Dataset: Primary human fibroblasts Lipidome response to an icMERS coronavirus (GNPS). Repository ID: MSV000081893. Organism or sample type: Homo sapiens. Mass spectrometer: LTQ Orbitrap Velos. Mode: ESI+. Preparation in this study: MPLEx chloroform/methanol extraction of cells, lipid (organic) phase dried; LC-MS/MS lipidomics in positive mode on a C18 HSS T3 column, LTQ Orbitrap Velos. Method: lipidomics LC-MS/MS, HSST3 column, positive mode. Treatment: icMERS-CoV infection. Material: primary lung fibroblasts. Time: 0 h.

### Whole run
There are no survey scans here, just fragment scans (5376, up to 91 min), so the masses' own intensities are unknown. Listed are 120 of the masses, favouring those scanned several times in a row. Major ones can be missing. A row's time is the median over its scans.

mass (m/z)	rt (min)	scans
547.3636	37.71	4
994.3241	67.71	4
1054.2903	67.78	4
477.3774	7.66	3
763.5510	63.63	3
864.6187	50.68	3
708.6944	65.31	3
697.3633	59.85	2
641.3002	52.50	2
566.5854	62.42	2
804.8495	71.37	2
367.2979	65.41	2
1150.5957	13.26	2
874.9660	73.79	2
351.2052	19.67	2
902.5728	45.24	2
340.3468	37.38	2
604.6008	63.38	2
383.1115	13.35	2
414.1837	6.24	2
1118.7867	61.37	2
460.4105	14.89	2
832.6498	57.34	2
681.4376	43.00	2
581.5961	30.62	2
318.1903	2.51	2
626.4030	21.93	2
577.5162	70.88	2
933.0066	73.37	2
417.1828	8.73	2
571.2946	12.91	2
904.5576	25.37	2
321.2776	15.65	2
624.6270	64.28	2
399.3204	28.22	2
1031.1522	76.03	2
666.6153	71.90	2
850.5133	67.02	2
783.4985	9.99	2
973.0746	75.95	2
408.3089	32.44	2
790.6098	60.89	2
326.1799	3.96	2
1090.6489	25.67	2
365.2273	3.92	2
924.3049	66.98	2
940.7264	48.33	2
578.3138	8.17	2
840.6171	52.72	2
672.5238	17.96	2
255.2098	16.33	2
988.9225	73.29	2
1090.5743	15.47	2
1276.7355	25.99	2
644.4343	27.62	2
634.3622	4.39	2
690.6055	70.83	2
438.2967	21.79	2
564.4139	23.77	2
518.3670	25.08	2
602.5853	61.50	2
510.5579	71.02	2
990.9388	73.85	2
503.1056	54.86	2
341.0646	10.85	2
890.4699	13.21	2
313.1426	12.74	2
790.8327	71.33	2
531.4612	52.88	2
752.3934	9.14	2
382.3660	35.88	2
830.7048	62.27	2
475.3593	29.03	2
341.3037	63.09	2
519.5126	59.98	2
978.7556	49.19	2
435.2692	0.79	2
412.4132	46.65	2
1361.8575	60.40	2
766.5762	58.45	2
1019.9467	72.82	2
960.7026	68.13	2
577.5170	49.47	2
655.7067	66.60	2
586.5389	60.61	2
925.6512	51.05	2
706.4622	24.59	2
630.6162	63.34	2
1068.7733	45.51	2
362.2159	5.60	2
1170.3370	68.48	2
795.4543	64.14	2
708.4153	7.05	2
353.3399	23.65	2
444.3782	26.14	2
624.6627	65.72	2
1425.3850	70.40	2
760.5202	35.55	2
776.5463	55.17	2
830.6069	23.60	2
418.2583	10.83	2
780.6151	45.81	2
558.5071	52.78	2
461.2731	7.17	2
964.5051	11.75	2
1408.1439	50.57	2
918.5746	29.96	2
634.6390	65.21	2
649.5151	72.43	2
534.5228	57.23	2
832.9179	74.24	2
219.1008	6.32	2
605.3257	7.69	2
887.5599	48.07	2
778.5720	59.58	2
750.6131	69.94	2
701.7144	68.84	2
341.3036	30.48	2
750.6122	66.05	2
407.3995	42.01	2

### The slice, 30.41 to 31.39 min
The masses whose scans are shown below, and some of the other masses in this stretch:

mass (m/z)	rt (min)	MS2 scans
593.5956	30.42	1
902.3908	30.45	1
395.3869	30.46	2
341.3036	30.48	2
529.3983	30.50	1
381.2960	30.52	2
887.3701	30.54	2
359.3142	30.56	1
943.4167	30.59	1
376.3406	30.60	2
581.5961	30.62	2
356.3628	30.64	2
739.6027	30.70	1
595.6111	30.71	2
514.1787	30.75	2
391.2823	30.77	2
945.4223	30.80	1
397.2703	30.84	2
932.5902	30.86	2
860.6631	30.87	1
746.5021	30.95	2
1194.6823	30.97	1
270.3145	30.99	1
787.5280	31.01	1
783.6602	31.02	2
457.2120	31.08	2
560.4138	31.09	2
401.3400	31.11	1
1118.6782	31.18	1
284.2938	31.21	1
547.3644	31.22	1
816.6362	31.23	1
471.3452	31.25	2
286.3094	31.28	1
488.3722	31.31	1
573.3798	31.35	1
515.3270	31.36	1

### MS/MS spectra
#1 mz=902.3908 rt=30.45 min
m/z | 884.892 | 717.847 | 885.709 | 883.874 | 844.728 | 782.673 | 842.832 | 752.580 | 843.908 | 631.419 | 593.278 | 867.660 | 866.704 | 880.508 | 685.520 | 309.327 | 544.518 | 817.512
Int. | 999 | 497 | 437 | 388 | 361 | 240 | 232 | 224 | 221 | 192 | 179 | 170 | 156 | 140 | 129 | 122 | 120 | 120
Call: Best ion formula, uncertain: C53H62NO8P2+. Another ion of the same compound would help confirm this. Some main peaks are unassigned, so the spectrum may be mixed.

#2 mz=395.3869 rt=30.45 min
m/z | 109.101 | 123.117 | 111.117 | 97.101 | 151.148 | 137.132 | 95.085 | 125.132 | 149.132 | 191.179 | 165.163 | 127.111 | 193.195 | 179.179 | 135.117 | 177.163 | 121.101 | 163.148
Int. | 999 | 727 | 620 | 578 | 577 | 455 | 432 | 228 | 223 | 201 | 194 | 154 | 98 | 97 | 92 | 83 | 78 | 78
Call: C26H51O2+; most likely C26H50O2 as [M+H]+. No structure assigned.
Annotated peaks:
  193.195 = C14H25+
  191.179 = C14H23+
  179.179 = C13H23+
  177.163 = C13H21+
  165.163 = C12H21+
  163.148 = C12H19+
  151.148 = C11H19+
  149.132 = C11H17+
  137.132 = C10H17+
  135.117 = C10H15+
  127.111 = C8H15O+
  125.132 = C9H17+
  123.117 = C9H15+
  121.101 = C9H13+
  111.117 = C8H15+
  109.101 = C8H13+
  97.101 = C7H13+
  95.085 = C7H11+

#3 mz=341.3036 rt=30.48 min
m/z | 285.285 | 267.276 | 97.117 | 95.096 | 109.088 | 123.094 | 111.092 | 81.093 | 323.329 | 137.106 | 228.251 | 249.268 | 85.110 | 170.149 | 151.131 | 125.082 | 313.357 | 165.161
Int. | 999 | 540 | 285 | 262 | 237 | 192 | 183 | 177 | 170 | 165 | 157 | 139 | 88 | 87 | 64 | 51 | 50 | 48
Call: Best ion formula, uncertain: C21H41O3+. A better scan would help confirm this. Some main peaks are unassigned, so the spectrum may be mixed.

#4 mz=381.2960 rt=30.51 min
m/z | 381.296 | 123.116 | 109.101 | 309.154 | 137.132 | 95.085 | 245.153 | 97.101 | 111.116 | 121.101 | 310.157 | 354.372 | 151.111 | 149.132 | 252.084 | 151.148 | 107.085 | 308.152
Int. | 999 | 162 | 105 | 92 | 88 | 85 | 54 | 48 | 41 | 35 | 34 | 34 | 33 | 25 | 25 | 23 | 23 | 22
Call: Best ion formula, uncertain: C21H42NaO4+.
Annotated peaks:
  381.296 = precursor
  151.148 = C11H19+
  151.111 = C10H15O+
  149.132 = C11H17+
  137.132 = C10H17+
  123.116 = C9H15+
  121.101 = C9H13+
  111.116 = C8H15+
  109.101 = C8H13+
  107.085 = C8H11+
  97.101 = C7H13+
  95.085 = C7H11+

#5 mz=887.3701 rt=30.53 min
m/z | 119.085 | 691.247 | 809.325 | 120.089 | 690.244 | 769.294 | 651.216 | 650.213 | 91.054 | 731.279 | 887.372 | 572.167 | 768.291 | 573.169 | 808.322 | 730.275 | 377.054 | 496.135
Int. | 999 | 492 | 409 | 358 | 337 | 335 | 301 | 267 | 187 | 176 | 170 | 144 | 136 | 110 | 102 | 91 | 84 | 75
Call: Best ion formula, uncertain: C53H59O8P2+. The selected precursor is its M+2 isotope peak.

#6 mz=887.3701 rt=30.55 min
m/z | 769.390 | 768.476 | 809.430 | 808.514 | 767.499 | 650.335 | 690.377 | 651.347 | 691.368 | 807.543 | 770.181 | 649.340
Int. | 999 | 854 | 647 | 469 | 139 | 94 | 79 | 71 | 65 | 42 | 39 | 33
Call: Best ion formula, uncertain: C53H59O8P2+. The selected precursor is its M+2 isotope peak.

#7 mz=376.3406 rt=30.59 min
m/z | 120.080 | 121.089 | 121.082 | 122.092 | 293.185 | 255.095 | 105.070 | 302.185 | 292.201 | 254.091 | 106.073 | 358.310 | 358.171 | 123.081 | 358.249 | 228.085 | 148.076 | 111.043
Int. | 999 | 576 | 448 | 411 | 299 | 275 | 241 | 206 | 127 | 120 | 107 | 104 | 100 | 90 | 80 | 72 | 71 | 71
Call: Best ion formula, uncertain: C21H46NO4+. Another ion of the same compound would help confirm this.

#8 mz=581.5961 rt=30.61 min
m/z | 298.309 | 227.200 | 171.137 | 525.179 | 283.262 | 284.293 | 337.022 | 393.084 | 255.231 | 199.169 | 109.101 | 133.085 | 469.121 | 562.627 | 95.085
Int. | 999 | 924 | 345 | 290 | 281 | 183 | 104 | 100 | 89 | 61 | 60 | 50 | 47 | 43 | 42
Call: Candidate ion formulas, none certain: C37H77N2O2+, score 0.55. Top candidate: [M+H]+ of C37H76N2O2. If C37H77N2O2+: peaks explained: 298.309 C19H40NO+, 284.293 C18H38NO+, 283.262 C18H35O2+, 255.231 C16H31O2+, 227.200 C14H27O2+, 199.169 C12H23O2+, 171.137 C10H19O2+, 109.101 C8H13+, 95.085 C7H11+.

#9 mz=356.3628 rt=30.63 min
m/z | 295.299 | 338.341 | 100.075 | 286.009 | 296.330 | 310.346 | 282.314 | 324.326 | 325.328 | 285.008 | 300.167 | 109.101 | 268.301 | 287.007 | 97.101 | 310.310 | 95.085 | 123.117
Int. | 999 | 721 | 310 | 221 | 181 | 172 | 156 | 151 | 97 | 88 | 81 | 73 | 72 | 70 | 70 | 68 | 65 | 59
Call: Fragments with one fitting formula: 123.117 C9H15+, 109.101 C8H13+, 100.075 C5H10NO+, 97.101 C7H13+, 95.085 C7H11+.

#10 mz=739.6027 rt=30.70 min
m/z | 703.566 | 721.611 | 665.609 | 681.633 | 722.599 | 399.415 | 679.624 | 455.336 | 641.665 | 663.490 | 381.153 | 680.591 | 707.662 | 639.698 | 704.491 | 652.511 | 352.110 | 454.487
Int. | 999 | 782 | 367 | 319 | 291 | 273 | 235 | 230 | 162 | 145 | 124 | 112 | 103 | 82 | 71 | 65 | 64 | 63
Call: Best ion formula, uncertain: C42H84NaO8+. Another ion of the same compound would help confirm this. Some main peaks are unassigned, so the spectrum may be mixed.

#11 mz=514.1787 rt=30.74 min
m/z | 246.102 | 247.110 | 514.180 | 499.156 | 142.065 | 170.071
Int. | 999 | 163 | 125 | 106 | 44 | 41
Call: Candidate ion formulas, none certain: C25H28N3O9+, score 0.13.

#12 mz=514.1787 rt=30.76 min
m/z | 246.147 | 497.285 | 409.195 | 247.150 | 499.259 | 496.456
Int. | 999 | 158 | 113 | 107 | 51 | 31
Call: Candidate ion formulas, none certain: C24H33N3NaO4S2+, score 0.08.

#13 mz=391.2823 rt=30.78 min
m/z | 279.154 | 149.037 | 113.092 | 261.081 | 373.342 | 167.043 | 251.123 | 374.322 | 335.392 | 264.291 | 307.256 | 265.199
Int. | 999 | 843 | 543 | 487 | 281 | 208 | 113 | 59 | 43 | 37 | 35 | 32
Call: Best ion formula, uncertain: C24H39O4+. Some main peaks are unassigned, so the spectrum may be mixed.

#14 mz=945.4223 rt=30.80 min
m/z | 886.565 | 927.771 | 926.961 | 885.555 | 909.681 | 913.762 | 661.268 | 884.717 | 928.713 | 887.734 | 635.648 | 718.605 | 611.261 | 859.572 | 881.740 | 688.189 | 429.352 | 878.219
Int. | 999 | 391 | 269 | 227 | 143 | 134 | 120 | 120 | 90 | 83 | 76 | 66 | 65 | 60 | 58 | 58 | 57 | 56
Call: Best ion formula, uncertain: C52H65O16+.

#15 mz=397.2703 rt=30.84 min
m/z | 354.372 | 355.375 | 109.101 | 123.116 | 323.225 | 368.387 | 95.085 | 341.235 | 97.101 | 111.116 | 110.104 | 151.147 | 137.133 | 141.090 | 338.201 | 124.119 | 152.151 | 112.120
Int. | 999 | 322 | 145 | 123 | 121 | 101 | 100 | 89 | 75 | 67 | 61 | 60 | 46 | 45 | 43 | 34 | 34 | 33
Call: Fragments with one fitting formula: 123.116 C9H15+, 111.116 C8H15+, 109.101 C8H13+, 97.101 C7H13+, 95.085 C7H11+.

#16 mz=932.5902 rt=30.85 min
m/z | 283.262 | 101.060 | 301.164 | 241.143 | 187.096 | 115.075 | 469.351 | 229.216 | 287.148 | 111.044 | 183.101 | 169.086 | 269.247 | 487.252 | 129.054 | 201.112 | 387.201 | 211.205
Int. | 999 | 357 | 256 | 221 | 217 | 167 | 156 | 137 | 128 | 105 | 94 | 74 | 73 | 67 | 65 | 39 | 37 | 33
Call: Fragments with one fitting formula: 129.054 C6H9O3+, 115.075 C6H11O2+, 111.044 C6H7O2+, 101.060 C5H9O2+.

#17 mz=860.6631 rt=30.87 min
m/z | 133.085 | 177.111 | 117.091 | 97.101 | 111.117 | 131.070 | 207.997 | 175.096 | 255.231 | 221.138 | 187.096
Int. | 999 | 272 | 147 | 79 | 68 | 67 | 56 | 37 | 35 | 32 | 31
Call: C44H94NO14+; most likely C44H90O14 as [M+NH4]+. No structure assigned. Class: Organooxygen compounds.
Annotated peaks:
  177.111 = C8H17O4+
  133.085 = C6H13O3+
  131.070 = C6H11O3+
  117.091 = C6H13O2+
  111.117 = C8H15+
  97.101 = C7H13+
Structure candidates for C44H90O14 [M+NH4]+, most likely first:
  CCCCCCCCCCCCCCCCCCOCCOCCOCCOCCOCCOCCOCCOCCOCCOCCOCCOCCOCCO, p=0.53
  none of these, p=0.47

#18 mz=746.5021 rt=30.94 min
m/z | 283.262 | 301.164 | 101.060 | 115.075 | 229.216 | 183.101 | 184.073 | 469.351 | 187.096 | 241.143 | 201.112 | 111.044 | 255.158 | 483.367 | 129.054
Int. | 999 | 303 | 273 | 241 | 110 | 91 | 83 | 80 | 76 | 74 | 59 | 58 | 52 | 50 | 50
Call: Candidate ion formulas, none certain: C39H72NO12+, score 0.62. If C39H72NO12+: assigned ions: 483.367 C28H51O6+, 469.351 C27H49O6+, 301.164 C15H25O6+, 283.262 C18H35O2+, 255.158 C14H23O4+, 241.143 C13H21O4+, 229.216 C14H29O2+, 201.112 C10H17O4+, 187.096 C9H15O4+, 183.101 C10H15O3+, 129.054 C6H9O3+, 115.075 C6H11O2+, 111.044 C6H7O2+, 101.060 C5H9O2+.

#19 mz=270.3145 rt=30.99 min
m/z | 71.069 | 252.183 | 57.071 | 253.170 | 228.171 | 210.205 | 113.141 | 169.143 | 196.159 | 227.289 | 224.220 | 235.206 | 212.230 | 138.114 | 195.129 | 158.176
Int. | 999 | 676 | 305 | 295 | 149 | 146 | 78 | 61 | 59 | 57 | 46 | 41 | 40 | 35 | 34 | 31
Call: Best ion formula, uncertain: C18H40N+. Some main peaks are unassigned, so the spectrum may be mixed.

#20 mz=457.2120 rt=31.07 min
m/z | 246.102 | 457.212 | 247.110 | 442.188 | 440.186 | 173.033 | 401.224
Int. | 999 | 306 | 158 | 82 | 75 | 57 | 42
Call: Likely Sudan Black B, CC1(C)Nc2cccc3c(N=Nc4ccc(N=Nc5ccccc5)c5ccccc45)ccc(c23)N1 or a close isomer (C29H24N6, [M+H]+).
Annotated peaks:
  457.212 = precursor
  440.186 = C29H22N5+ (NH3 lost)
  247.110 = C16H13N3+•
  246.102 = C16H12N3+
Structure candidates for C29H24N6 [M+H]+, most likely first:
  Sudan Black B, CC1(C)Nc2cccc3c(N=Nc4ccc(N=Nc5ccccc5)c5ccccc45)ccc(c23)N1, p=0.34
  CC1(C)Nc2cccc3ccc(N=Nc4ccc(N=Nc5ccccc5)c5ccccc45)c(c23)N1, p=0.08
  none of these, p=0.58

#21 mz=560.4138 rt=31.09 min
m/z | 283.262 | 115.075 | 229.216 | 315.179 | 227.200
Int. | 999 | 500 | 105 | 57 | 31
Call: C30H58NO8+; most likely C30H54O8 as [M+NH4]+. No structure assigned.
Annotated peaks:
  315.179 = C16H27O6+
  283.262 = C18H35O2+
  229.216 = C14H29O2+
  115.075 = C6H11O2+

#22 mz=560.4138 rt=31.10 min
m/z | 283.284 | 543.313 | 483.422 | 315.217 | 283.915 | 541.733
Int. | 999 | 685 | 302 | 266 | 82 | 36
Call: Best ion formula, uncertain: C30H58NO8+. A better scan would help confirm this. Some main peaks are unassigned, so the spectrum may be mixed.

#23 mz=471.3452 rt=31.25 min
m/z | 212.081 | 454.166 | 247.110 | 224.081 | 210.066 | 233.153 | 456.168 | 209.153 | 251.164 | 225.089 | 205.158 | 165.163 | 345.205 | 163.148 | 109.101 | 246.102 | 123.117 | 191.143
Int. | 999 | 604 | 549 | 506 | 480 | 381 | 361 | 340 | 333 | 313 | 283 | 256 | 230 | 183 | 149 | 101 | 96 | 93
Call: The ion is C30H47O4+. A better scan would help confirm this.

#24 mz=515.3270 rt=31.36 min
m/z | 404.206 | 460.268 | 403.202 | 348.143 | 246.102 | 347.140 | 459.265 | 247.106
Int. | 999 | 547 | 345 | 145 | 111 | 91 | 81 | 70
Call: Best ion formula, uncertain: C31H48O4P+. A better scan would help confirm this. Some main peaks are unassigned, so the spectrum may be mixed.

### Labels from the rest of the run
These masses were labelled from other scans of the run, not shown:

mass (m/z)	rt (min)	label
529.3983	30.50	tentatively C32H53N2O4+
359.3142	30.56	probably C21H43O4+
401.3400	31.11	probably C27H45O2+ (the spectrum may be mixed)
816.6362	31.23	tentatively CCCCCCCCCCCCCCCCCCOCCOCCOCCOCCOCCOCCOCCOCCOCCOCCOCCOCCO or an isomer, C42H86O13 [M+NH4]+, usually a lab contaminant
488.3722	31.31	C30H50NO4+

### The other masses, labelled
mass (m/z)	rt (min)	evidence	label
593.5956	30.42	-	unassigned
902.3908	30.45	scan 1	tentatively C53H62NO8P2+ (the spectrum may be mixed)
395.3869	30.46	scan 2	probably C26H50O2 [M+H]+
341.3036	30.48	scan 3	tentatively C21H41O3+ (the spectrum may be mixed)
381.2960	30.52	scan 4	tentatively C21H42NaO4+
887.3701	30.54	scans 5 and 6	perhaps an isotope peak of C53H59O8P2+
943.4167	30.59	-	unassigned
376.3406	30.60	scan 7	tentatively C21H46NO4+
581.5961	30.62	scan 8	unassigned
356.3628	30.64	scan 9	unassigned
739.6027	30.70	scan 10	tentatively C42H84NaO8+ (the spectrum may be mixed)
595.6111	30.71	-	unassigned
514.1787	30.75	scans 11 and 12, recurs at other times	unassigned (perhaps background, or a peak's tail)
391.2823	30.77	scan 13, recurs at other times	tentatively C24H39O4+ (the spectrum may be mixed) (perhaps background, or a peak's tail)
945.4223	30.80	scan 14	tentatively C52H65O16+
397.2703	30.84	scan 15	unassigned
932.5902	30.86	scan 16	unassigned
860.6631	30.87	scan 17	probably C44H90O14 [M+NH4]+
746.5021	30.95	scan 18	unassigned
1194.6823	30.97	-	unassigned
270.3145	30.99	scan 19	tentatively C18H40N+ (the spectrum may be mixed)
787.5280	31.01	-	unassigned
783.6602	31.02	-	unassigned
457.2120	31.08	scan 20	likely Sudan Black B or an isomer, C29H24N6 [M+H]+, usually a lab contaminant
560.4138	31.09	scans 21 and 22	probably C30H54O8 [M+NH4]+
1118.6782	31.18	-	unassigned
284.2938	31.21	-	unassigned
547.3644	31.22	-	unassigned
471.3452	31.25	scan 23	probably C30H47O4+
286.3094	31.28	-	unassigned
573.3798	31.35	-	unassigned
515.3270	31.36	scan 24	tentatively C31H48O4P+ (the spectrum may be mixed)